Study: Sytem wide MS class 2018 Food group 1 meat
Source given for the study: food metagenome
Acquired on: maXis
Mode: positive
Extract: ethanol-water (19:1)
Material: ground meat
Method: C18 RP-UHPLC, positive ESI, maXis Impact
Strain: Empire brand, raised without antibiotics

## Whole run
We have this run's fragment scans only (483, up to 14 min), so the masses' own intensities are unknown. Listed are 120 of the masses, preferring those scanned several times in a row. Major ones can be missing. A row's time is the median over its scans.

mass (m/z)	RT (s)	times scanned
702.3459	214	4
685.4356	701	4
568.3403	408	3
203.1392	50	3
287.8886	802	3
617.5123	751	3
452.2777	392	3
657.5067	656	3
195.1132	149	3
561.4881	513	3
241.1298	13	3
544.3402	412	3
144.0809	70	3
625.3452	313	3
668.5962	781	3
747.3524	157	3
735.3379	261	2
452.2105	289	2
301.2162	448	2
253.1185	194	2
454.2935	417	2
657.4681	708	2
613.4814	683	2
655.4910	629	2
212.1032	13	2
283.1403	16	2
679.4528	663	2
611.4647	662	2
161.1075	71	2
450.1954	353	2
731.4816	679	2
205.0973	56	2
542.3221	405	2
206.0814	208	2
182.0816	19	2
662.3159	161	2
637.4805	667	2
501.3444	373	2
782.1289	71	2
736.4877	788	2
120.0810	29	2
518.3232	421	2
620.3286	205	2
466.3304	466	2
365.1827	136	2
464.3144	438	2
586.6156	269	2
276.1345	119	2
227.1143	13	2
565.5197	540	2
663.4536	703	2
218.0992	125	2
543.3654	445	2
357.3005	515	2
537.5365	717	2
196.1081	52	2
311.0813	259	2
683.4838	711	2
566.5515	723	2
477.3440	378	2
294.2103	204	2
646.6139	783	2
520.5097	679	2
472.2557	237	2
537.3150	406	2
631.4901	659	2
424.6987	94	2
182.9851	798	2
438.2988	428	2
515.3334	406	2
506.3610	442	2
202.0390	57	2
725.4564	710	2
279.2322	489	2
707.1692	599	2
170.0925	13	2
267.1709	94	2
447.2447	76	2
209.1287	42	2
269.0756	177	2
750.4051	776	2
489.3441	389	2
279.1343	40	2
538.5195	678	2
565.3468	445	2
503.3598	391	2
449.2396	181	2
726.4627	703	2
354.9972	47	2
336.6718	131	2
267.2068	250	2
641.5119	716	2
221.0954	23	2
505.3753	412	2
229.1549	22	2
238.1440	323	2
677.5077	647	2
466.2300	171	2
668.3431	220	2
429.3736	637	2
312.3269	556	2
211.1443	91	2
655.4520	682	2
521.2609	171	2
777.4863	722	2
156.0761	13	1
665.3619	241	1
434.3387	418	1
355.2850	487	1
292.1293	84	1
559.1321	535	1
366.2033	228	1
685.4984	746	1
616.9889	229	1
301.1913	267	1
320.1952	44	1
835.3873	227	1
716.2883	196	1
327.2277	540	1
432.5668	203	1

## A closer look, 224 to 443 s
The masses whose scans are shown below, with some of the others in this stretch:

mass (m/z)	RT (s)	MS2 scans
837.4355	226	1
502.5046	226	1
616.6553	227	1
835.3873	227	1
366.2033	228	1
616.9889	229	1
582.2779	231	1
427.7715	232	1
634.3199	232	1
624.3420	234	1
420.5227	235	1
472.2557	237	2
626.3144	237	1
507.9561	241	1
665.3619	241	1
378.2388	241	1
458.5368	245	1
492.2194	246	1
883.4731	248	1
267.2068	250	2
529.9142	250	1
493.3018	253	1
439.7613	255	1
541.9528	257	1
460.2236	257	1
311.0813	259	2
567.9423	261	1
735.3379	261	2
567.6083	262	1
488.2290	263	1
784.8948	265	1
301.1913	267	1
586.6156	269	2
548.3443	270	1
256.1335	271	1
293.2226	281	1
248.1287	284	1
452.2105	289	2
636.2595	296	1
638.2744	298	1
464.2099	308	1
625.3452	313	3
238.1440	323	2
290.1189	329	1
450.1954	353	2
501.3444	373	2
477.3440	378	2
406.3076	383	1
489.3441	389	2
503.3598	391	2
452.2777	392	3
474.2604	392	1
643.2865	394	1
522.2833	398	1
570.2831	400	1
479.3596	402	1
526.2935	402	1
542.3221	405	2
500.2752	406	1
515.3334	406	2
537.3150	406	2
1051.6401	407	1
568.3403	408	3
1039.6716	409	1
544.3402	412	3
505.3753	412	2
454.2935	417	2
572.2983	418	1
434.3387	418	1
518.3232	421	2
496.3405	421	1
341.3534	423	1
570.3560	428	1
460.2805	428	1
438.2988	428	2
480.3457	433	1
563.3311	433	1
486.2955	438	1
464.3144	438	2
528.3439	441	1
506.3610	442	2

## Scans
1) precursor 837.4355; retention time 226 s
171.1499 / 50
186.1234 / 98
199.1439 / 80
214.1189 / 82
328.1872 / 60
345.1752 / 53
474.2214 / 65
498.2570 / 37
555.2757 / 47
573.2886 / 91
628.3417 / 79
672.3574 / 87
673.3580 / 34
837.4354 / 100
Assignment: Low-mass fragments fit 171.1499 C9H19N2O+.

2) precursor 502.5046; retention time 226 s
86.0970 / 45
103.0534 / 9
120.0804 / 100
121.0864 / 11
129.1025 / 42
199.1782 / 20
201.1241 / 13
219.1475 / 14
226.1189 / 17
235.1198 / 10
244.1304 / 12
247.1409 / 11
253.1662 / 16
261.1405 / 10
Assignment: Low-mass fragments fit 129.1025 C6H13N2O+, 86.0970 C5H12N+. Often a marker: 86.0970 (leucine or isoleucine immonium); isomers are possible.

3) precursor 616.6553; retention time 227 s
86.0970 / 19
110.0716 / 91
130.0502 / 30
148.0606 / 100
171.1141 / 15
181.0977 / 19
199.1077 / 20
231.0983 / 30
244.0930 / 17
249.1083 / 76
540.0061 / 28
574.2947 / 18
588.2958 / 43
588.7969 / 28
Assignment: Low-mass fragments fit 130.0502 C5H8NO3+, 110.0716 C5H8N3+, 86.0970 C5H12N+. Often a marker: 110.0716 (histidine immonium), 86.0970 (leucine or isoleucine immonium); isomers are possible.

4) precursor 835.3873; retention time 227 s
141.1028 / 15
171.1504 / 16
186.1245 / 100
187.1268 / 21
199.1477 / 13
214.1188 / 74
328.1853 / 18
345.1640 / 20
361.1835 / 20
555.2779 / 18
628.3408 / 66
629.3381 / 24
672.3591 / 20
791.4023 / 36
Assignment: Low-mass fragments fit 171.1504 C9H19N2O+, 141.1028 C7H13N2O+.

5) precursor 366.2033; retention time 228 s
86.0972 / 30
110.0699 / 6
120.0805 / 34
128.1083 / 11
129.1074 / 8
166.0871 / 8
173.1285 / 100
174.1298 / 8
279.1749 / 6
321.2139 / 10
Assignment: Tentatively Ser-Leu-Phe, CC(C)CC(NC(=O)C(N)CO)C(=O)NC(Cc1ccccc1)C(=O)O or a related isomer (C18H27N3O5, [M+H]+). Class: Polypeptides.
Peak formulas, by exact mass:
- 173.1285 C8H17N2O2+
- 166.0871 C9H12NO2+
- 128.1083 C7H14NO+
- 120.0805 C8H10N+
- 86.0972 C5H12N+
Chance of each structure for C18H27N3O5 [M+H]+:
- Ser-Leu-Phe, CC(C)CC(NC(=O)C(N)CO)C(=O)NC(Cc1ccccc1)C(=O)O 26%
- Ser-Ile-Phe, CCC(C)C(NC(=O)C(N)CO)C(=O)NC(Cc1ccccc1)C(=O)O 7%
- none of these 67%

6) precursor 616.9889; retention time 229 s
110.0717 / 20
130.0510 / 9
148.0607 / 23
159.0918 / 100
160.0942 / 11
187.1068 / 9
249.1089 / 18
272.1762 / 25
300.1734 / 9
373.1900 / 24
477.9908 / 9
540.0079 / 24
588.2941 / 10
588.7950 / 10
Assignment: Low-mass fragments fit 159.0918 C10H11N2+, 110.0717 C5H8N3+. Often a marker: 159.0918 (tryptophan immonium), 110.0717 (histidine immonium); isomers are possible.

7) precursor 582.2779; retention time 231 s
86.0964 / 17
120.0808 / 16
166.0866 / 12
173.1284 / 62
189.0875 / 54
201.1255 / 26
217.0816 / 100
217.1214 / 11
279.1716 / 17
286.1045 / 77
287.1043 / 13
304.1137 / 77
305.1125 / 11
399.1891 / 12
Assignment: Ion formula probably C26H40N5O10+.
Peak formulas, by exact mass:
- 399.1891 C17H27N4O7+
- 287.1043 C15H15N2O4+
- 286.1045 C11H16N3O6+
- 279.1716 C15H23N2O3+
- 217.1214 C12H15N3O+•
- 189.0875 C7H13N2O4+
- 173.1284 C8H17N2O2+
- 166.0866 C9H12NO2+
- 120.0808 C8H10N+
- 86.0964 C5H12N+
Chance of each structure for C26H39N5O10 [M+H]+:
- CC(C)CC(NC(=O)C(CO)NC(=O)C(CC(=O)O)NC(=O)C(N)C(C)O)C(=O)NC(Cc1ccccc1)C(=O)O (in silico) 6%
- CCC(C)C(NC(=O)C(CC(=O)O)NC(=O)C(N)Cc1ccccc1)C(=O)NC(CO)C(=O)NC(C(=O)O)C(C)O 4%
- CC(C)CC(NC(=O)C(Cc1ccccc1)NC(=O)C(CO)NC(=O)C(CCC(=O)O)NC(=O)C(N)CO)C(=O)O (in silico) 3%
- none of these 87%

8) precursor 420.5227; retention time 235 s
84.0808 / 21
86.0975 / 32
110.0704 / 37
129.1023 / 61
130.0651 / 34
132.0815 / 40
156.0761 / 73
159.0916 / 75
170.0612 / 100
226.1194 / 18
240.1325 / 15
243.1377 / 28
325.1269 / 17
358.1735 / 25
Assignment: Low-mass fragments fit 159.0916 C10H11N2+, 132.0815 C9H10N+, 130.0651 C9H8N+, 129.1023 C6H13N2O+, 84.0808 C5H10N+. Often a marker: 159.0916 (tryptophan immonium), 130.0651 (indole methylene), 84.0808 (lysine or pipecolate immonium); isomers are possible.

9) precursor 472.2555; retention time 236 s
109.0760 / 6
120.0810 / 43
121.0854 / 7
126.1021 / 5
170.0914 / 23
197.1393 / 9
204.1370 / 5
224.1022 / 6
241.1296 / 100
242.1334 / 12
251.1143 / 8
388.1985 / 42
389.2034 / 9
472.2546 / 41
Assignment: Low-mass fragments fit 120.0810 C8H10N+, 109.0760 C6H9N2+. Often a marker: 120.0810 (phenylalanine immonium); isomers are possible.

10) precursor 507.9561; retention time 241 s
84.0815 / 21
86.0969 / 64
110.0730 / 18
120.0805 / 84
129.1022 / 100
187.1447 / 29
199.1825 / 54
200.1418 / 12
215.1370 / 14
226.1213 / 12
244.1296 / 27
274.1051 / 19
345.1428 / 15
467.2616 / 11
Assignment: Low-mass fragments fit 120.0805 C8H10N+, 86.0969 C5H12N+, 84.0815 C5H10N+. Often a marker: 120.0805 (phenylalanine immonium), 86.0969 (leucine or isoleucine immonium), 84.0815 (lysine or pipecolate immonium); isomers are possible.

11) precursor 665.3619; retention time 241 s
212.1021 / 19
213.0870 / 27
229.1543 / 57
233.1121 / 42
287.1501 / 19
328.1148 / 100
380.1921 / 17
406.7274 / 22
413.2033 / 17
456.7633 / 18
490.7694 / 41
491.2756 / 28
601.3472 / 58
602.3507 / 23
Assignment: Neutral losses: CH2O2 + H2O to 601.3472.

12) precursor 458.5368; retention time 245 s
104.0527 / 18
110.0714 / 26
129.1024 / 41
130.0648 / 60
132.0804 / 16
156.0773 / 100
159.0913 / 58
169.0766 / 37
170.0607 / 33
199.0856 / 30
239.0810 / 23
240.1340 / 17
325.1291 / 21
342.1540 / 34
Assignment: Low-mass fragments fit 156.0773 C6H10N3O2+, 129.1024 C6H13N2O+, 110.0714 C5H8N3+. Often a marker: 110.0714 (histidine immonium); isomers are possible.

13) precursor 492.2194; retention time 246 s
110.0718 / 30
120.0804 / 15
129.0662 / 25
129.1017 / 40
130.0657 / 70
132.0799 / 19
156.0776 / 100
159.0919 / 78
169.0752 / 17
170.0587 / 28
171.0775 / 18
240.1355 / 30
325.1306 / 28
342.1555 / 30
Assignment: Low-mass fragments fit 159.0919 C10H11N2+, 130.0657 C9H8N+, 129.0662 C5H9N2O2+, 110.0718 C5H8N3+. Often a marker: 159.0919 (tryptophan immonium), 130.0657 (indole methylene), 110.0718 (histidine immonium); isomers are possible.

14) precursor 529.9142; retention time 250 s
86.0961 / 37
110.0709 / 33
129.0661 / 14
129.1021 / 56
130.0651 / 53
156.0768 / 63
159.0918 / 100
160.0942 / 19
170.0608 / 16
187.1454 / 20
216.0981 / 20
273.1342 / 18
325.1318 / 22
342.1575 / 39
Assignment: Low-mass fragments fit 159.0918 C10H11N2+, 156.0768 C6H10N3O2+, 130.0651 C9H8N+, 129.0661 C5H9N2O2+, 86.0961 C5H12N+. Often a marker: 159.0918 (tryptophan immonium), 130.0651 (indole methylene), 86.0961 (leucine or isoleucine immonium); isomers are possible.

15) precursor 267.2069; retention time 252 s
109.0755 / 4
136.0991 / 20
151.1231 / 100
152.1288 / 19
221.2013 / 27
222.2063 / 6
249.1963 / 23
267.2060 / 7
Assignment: Ion C15H27N2O2+, likely [M+H]+ of C15H26N2O2; structure open.
Peak formulas, by exact mass:
- 267.2060 precursor
- 249.1963 C15H25N2O+ (H2O lost)
- 221.2013 C14H25N2+ (CH2O2 lost)
- 151.1231 C9H15N2+
- 136.0991 C8H12N2+•
- 109.0755 C6H9N2+

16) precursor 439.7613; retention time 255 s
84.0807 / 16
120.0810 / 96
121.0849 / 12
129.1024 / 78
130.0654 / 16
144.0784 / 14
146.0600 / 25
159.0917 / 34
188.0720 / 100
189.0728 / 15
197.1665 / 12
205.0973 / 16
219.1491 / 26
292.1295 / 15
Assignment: Low-mass fragments fit 159.0917 C10H11N2+, 130.0654 C9H8N+, 129.1024 C6H13N2O+, 120.0810 C8H10N+, 84.0807 C5H10N+. Often a marker: 159.0917 (tryptophan immonium), 130.0654 (indole methylene), 120.0810 (phenylalanine immonium); isomers are possible.

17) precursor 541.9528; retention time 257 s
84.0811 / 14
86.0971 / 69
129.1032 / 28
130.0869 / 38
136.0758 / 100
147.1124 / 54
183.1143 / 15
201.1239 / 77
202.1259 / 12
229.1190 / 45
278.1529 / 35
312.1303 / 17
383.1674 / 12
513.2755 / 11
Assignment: Low-mass fragments fit 136.0758 C8H10NO+, 130.0869 C6H12NO2+, 129.1032 C6H13N2O+, 86.0971 C5H12N+, 84.0811 C5H10N+. Often a marker: 136.0758 (tyrosine immonium), 86.0971 (leucine or isoleucine immonium); isomers are possible.

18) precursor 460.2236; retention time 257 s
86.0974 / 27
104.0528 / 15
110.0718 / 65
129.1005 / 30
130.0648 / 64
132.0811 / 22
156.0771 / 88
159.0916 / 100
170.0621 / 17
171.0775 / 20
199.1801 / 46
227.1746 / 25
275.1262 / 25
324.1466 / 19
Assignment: Low-mass fragments fit 159.0916 C10H11N2+, 156.0771 C6H10N3O2+, 132.0811 C9H10N+, 130.0648 C9H8N+, 110.0718 C5H8N3+. Often a marker: 159.0916 (tryptophan immonium), 130.0648 (indole methylene), 110.0718 (histidine immonium); isomers are possible.

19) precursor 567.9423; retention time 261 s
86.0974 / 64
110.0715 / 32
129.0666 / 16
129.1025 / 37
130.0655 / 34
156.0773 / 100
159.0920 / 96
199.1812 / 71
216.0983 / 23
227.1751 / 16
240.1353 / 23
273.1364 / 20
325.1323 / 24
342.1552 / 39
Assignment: Low-mass fragments fit 159.0920 C10H11N2+, 156.0773 C6H10N3O2+, 130.0655 C9H8N+, 129.1025 C6H13N2O+, 129.0666 C5H9N2O2+, 110.0715 C5H8N3+. Often a marker: 159.0920 (tryptophan immonium), 130.0655 (indole methylene), 110.0715 (histidine immonium); isomers are possible.

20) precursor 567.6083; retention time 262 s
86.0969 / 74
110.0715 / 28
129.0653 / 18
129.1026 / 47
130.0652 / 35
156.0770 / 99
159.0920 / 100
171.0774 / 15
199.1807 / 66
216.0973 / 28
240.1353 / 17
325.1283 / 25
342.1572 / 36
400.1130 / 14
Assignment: Low-mass fragments fit 171.0774 C7H11N2O3+, 159.0920 C10H11N2+, 156.0770 C6H10N3O2+, 130.0652 C9H8N+, 129.1026 C6H13N2O+, 110.0715 C5H8N3+, 86.0969 C5H12N+. Often a marker: 159.0920 (tryptophan immonium), 130.0652 (indole methylene), 110.0715 (histidine immonium); isomers are possible.

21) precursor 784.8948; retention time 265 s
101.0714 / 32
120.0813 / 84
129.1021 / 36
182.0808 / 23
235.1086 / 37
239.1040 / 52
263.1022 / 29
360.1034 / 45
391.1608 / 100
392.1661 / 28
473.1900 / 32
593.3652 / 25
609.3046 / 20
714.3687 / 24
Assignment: Low-mass fragments fit 120.0813 C8H10N+, 101.0714 C4H9N2O+. Often a marker: 120.0813 (phenylalanine immonium); isomers are possible.

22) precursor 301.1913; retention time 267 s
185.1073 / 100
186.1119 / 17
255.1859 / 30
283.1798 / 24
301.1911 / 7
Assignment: Ion C18H25N2O2+, likely [M+H]+ of C18H24N2O2; structure open.
Peak formulas, by exact mass:
- 301.1911 precursor
- 255.1859 C17H23N2+ (CH2O2 lost)
- 185.1073 C12H13N2+

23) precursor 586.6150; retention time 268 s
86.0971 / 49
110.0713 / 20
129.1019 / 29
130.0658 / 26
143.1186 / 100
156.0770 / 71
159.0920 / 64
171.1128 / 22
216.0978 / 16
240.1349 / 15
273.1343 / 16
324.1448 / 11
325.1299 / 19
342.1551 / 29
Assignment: Low-mass fragments fit 159.0920 C10H11N2+, 156.0770 C6H10N3O2+, 143.1186 C7H15N2O+, 130.0658 C9H8N+, 110.0713 C5H8N3+, 86.0971 C5H12N+. Often a marker: 159.0920 (tryptophan immonium), 130.0658 (indole methylene), 110.0713 (histidine immonium); isomers are possible.

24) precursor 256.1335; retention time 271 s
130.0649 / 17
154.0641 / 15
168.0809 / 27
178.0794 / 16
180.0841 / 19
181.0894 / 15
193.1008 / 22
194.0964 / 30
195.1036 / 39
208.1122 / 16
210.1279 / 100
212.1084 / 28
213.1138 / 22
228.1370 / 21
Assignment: Ion C16H18NO2+, likely [M+H]+ of C16H17NO2; structure open.
Peak formulas, by exact mass:
- 212.1084 C14H14NO+ (C2H4O lost)
- 210.1279 C15H16N+ (CH2O2 lost)
- 208.1122 C15H14N+ (CH4O2 lost)
- 194.0964 C14H12N+ (C2H6O2 lost)
- 193.1008 C15H13+ (CH5NO2 lost)
- 181.0894 C13H11N+•
- 168.0809 C12H10N+ (C4H8O2 lost)
- 130.0649 C9H8N+
Chance of each structure for C16H17NO2 [M+H]+:
- 5-(4-butylphenyl)pyridine-2-carboxylic acid, CCCCc1ccc(-c2ccc(C(=O)O)nc2)cc1 16%
- none of these 84%

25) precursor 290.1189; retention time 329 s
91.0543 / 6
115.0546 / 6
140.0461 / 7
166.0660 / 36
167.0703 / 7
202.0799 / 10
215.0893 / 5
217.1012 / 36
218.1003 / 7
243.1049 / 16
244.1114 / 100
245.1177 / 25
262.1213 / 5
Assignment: Likely calcium adduct ion: CaC15H22O3+.

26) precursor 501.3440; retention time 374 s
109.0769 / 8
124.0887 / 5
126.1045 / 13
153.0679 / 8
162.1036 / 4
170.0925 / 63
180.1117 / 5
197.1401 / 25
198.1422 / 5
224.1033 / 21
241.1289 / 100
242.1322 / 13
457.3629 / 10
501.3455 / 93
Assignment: Ion C28H45N4O4+, likely [M+H]+ of C28H44N4O4; structure open. Class: Carboxylic acids and derivatives.
Peak formulas, by exact mass:
- 501.3455 precursor
- 224.1033 C10H14N3O3+
- 197.1401 C9H17N4O+
- 170.0925 C7H12N3O2+
- 162.1036 C9H12N3+
- 109.0769 C6H9N2+
Chance of each structure for C28H44N4O4 [M+H]+:
- CCC=CCC=CCC=CCCCCCCCC(=O)NCCC(=O)NC(Cc1cncn1C)C(=O)O (in silico) 23%
- none of these 77%

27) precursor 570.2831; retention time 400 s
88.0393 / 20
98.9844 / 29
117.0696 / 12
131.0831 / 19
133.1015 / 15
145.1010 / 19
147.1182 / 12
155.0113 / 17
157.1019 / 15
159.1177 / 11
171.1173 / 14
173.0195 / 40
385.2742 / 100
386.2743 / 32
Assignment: Probably LPS 22:6, C28H44NO9P, as [M+H]+.
Peak formulas, by exact mass:
- 385.2742 C25H37O3+
- 171.1173 C13H15+
- 159.1177 C12H15+
- 157.1019 C12H13+
- 155.0113 C3H8O5P+
- 147.1182 C11H15+
- 145.1010 C11H13+
- 133.1015 C10H13+
- 117.0696 C9H9+
- 98.9844 H4O4P+
- 88.0393 C3H6NO2+

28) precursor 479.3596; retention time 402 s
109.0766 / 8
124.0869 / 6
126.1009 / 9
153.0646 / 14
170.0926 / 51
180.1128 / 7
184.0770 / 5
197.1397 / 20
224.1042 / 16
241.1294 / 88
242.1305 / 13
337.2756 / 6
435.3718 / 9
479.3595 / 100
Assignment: [M+H]+ of C26H46N4O4; probably CCCCCCCCCCCCCCCC(=O)NCCC(=O)NC(Cc1cncn1C)C(=O)O or a near isomer. Class: Carboxylic acids and derivatives.
Peak formulas, by exact mass:
- 479.3595 precursor
- 435.3718 C25H47N4O2+ (CO2 lost)
- 337.2756 C21H37O3+
- 241.1294 C10H17N4O3+
- 224.1042 C10H14N3O3+
- 197.1397 C9H17N4O+
- 184.0770 C12H10NO+
- 180.1128 C9H14N3O+
- 170.0926 C7H12N3O2+
- 124.0869 C6H10N3+
- 109.0766 C6H9N2+

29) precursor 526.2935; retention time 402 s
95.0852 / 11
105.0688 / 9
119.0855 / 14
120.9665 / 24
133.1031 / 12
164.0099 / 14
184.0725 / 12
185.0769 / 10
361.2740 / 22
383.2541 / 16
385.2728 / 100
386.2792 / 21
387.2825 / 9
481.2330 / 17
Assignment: Ion formula C27H45NO7P+; adduct and structure open. This scan alone may not settle the call.

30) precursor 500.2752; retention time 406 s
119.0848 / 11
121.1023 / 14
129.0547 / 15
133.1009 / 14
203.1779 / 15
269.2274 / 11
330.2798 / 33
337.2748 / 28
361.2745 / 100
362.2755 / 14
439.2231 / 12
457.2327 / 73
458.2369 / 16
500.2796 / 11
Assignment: Ion C23H44NNaO7P+, likely [M+Na]+ of C23H44NO7P; structure open. Class: Glycerophospholipids. This scan alone may not settle the call.
Peak formulas, by exact mass:
- 500.2796 precursor
- 457.2327 C21H39NaO7P+ (C2H5N lost)
- 439.2231 C21H37NaO6P+ (C2H7NO lost)
- 337.2748 C21H37O3+
- 330.2798 C22H36NO+
- 269.2274 C20H29+
- 133.1009 C10H13+
- 129.0547 C6H9O3+
- 121.1023 C9H13+

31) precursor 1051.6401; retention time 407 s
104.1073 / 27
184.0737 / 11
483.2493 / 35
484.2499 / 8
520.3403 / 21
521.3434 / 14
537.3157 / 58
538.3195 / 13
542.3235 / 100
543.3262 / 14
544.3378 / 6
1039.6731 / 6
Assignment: Ion formula C52H92N4NaO16+; adduct and structure open. Another ion of the same compound would help confirm this. Some main peaks are unassigned, so the spectrum may be mixed.

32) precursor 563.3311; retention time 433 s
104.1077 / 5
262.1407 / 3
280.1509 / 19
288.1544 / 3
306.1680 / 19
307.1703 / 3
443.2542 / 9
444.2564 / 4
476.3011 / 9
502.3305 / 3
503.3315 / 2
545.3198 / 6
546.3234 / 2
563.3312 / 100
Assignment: Ion C28H48N2NaO8+, likely [M+Na]+ of C28H48N2O8; structure open. Another ion of the same compound would help confirm this.
Peak formulas, by exact mass:
- 563.3312 precursor
- 545.3198 C28H46N2NaO7+ (H2O lost)
- 306.1680 C15H25NNaO4+
- 104.1077 C5H14NO+

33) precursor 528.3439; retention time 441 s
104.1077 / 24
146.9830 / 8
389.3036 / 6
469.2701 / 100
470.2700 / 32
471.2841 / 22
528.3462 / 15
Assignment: Probably LPC O-18:2, C26H52NO6P, as [M+Na]+.
Peak formulas, by exact mass:
- 528.3462 precursor
- 471.2841 C23H45NaO6P+ (C3H7N lost)
- 469.2701 C23H43NaO6P+ (C3H9N lost)
- 389.3036 C23H42NaO3+
- 146.9830 C2H5NaO4P+
- 104.1077 C5H14NO+

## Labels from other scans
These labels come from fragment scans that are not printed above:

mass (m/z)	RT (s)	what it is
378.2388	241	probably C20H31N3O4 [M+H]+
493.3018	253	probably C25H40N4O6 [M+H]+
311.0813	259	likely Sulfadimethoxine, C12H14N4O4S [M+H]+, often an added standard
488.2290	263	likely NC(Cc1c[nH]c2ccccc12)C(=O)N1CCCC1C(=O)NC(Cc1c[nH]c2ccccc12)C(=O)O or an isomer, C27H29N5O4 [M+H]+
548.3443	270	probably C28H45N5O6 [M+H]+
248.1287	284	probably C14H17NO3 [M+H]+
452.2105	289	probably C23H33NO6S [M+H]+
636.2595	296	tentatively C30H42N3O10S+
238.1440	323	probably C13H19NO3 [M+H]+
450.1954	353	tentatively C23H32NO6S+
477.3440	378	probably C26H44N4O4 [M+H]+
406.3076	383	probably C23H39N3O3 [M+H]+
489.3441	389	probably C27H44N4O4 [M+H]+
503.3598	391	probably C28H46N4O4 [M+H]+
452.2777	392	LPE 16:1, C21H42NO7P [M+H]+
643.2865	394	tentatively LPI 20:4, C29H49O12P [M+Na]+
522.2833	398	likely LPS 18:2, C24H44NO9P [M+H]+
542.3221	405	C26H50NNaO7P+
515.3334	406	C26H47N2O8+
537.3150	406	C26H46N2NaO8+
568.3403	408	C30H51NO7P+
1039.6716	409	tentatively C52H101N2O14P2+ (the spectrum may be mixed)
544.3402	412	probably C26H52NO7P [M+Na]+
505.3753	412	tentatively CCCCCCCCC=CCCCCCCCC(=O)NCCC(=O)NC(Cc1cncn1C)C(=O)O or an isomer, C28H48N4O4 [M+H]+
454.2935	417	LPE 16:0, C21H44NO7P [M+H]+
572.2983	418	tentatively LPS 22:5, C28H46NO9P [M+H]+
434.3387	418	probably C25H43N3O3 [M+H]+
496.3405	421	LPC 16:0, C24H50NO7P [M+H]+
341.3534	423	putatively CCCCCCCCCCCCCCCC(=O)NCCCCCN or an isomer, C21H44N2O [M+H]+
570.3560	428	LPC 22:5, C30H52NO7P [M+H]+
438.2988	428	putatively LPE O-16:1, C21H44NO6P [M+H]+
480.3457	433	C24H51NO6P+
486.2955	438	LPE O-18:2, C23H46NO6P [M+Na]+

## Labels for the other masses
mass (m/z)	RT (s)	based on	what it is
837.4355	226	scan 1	unlabelled
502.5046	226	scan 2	unlabelled
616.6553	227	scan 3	unlabelled
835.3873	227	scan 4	unlabelled
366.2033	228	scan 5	tentatively Ser-Leu-Phe or an isomer, C18H27N3O5 [M+H]+
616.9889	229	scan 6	unlabelled
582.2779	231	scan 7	tentatively C26H40N5O10+
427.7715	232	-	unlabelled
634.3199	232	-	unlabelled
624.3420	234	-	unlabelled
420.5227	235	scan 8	unlabelled
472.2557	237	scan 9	unlabelled
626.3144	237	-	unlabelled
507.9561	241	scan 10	unlabelled
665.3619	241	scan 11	unlabelled
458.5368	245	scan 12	unlabelled
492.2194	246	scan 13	unlabelled
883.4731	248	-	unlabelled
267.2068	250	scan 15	probably C15H26N2O2 [M+H]+
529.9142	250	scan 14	unlabelled
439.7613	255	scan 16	unlabelled
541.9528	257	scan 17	unlabelled
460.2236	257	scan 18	unlabelled
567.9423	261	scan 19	unlabelled
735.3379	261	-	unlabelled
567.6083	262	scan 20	unlabelled
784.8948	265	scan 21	unlabelled
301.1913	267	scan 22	probably C18H24N2O2 [M+H]+
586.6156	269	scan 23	unlabelled
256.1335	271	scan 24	probably C16H17NO2 [M+H]+
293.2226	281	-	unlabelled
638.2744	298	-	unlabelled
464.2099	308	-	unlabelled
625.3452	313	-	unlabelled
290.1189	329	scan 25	probably a calcium adduct ion
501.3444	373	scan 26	probably C28H44N4O4 [M+H]+
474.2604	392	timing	probably [M+Na]+ of the molecule that gives 452.2777 (LPE 16:1)
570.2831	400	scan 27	likely LPS 22:6, C28H44NO9P [M+H]+
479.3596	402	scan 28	likely CCCCCCCCCCCCCCCC(=O)NCCC(=O)NC(Cc1cncn1C)C(=O)O or an isomer, C26H46N4O4 [M+H]+
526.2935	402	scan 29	probably C27H45NO7P+
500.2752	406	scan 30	probably C23H44NO7P [M+Na]+
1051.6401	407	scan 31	probably C52H92N4NaO16+ (the spectrum may be mixed)
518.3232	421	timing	probably [M+Na]+ of the molecule that gives 496.3405 (LPC 16:0)
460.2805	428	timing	probably [M+Na]+ of the molecule that gives 438.2988 (putatively LPE O-16:1)
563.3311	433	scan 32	probably C28H48N2O8 [M+Na]+
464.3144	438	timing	probably [M+H]+ of the molecule that gives 486.2955 (LPE O-18:2)
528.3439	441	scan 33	likely LPC O-18:2, C26H52NO6P [M+Na]+
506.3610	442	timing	probably [M+H]+ of the molecule that gives 528.3439 (likely LPC O-18:2)

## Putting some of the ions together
- At 392 s, 2 masses probably come from one molecule, LPE 16:1 (C21H42NO7P): 452.2777 [M+H]+ and 474.2604 [M+Na]+.
- At 421 s, 2 masses probably come from one molecule, LPC 16:0 (C24H50NO7P): 496.3405 [M+H]+ and 518.3232 [M+Na]+.
- At 428 s, 2 masses probably come from one molecule, putatively LPE O-16:1 (C21H44NO6P): 438.2988 [M+H]+ and 460.2805 [M+Na]+.
- At 438 s, 2 masses probably come from one molecule, LPE O-18:2 (C23H46NO6P): 486.2955 [M+Na]+ and 464.3144 [M+H]+.
- At 441 s, 2 masses probably come from one molecule, likely LPC O-18:2 (C26H52NO6P): 528.3439 [M+Na]+ and 506.3610 [M+H]+.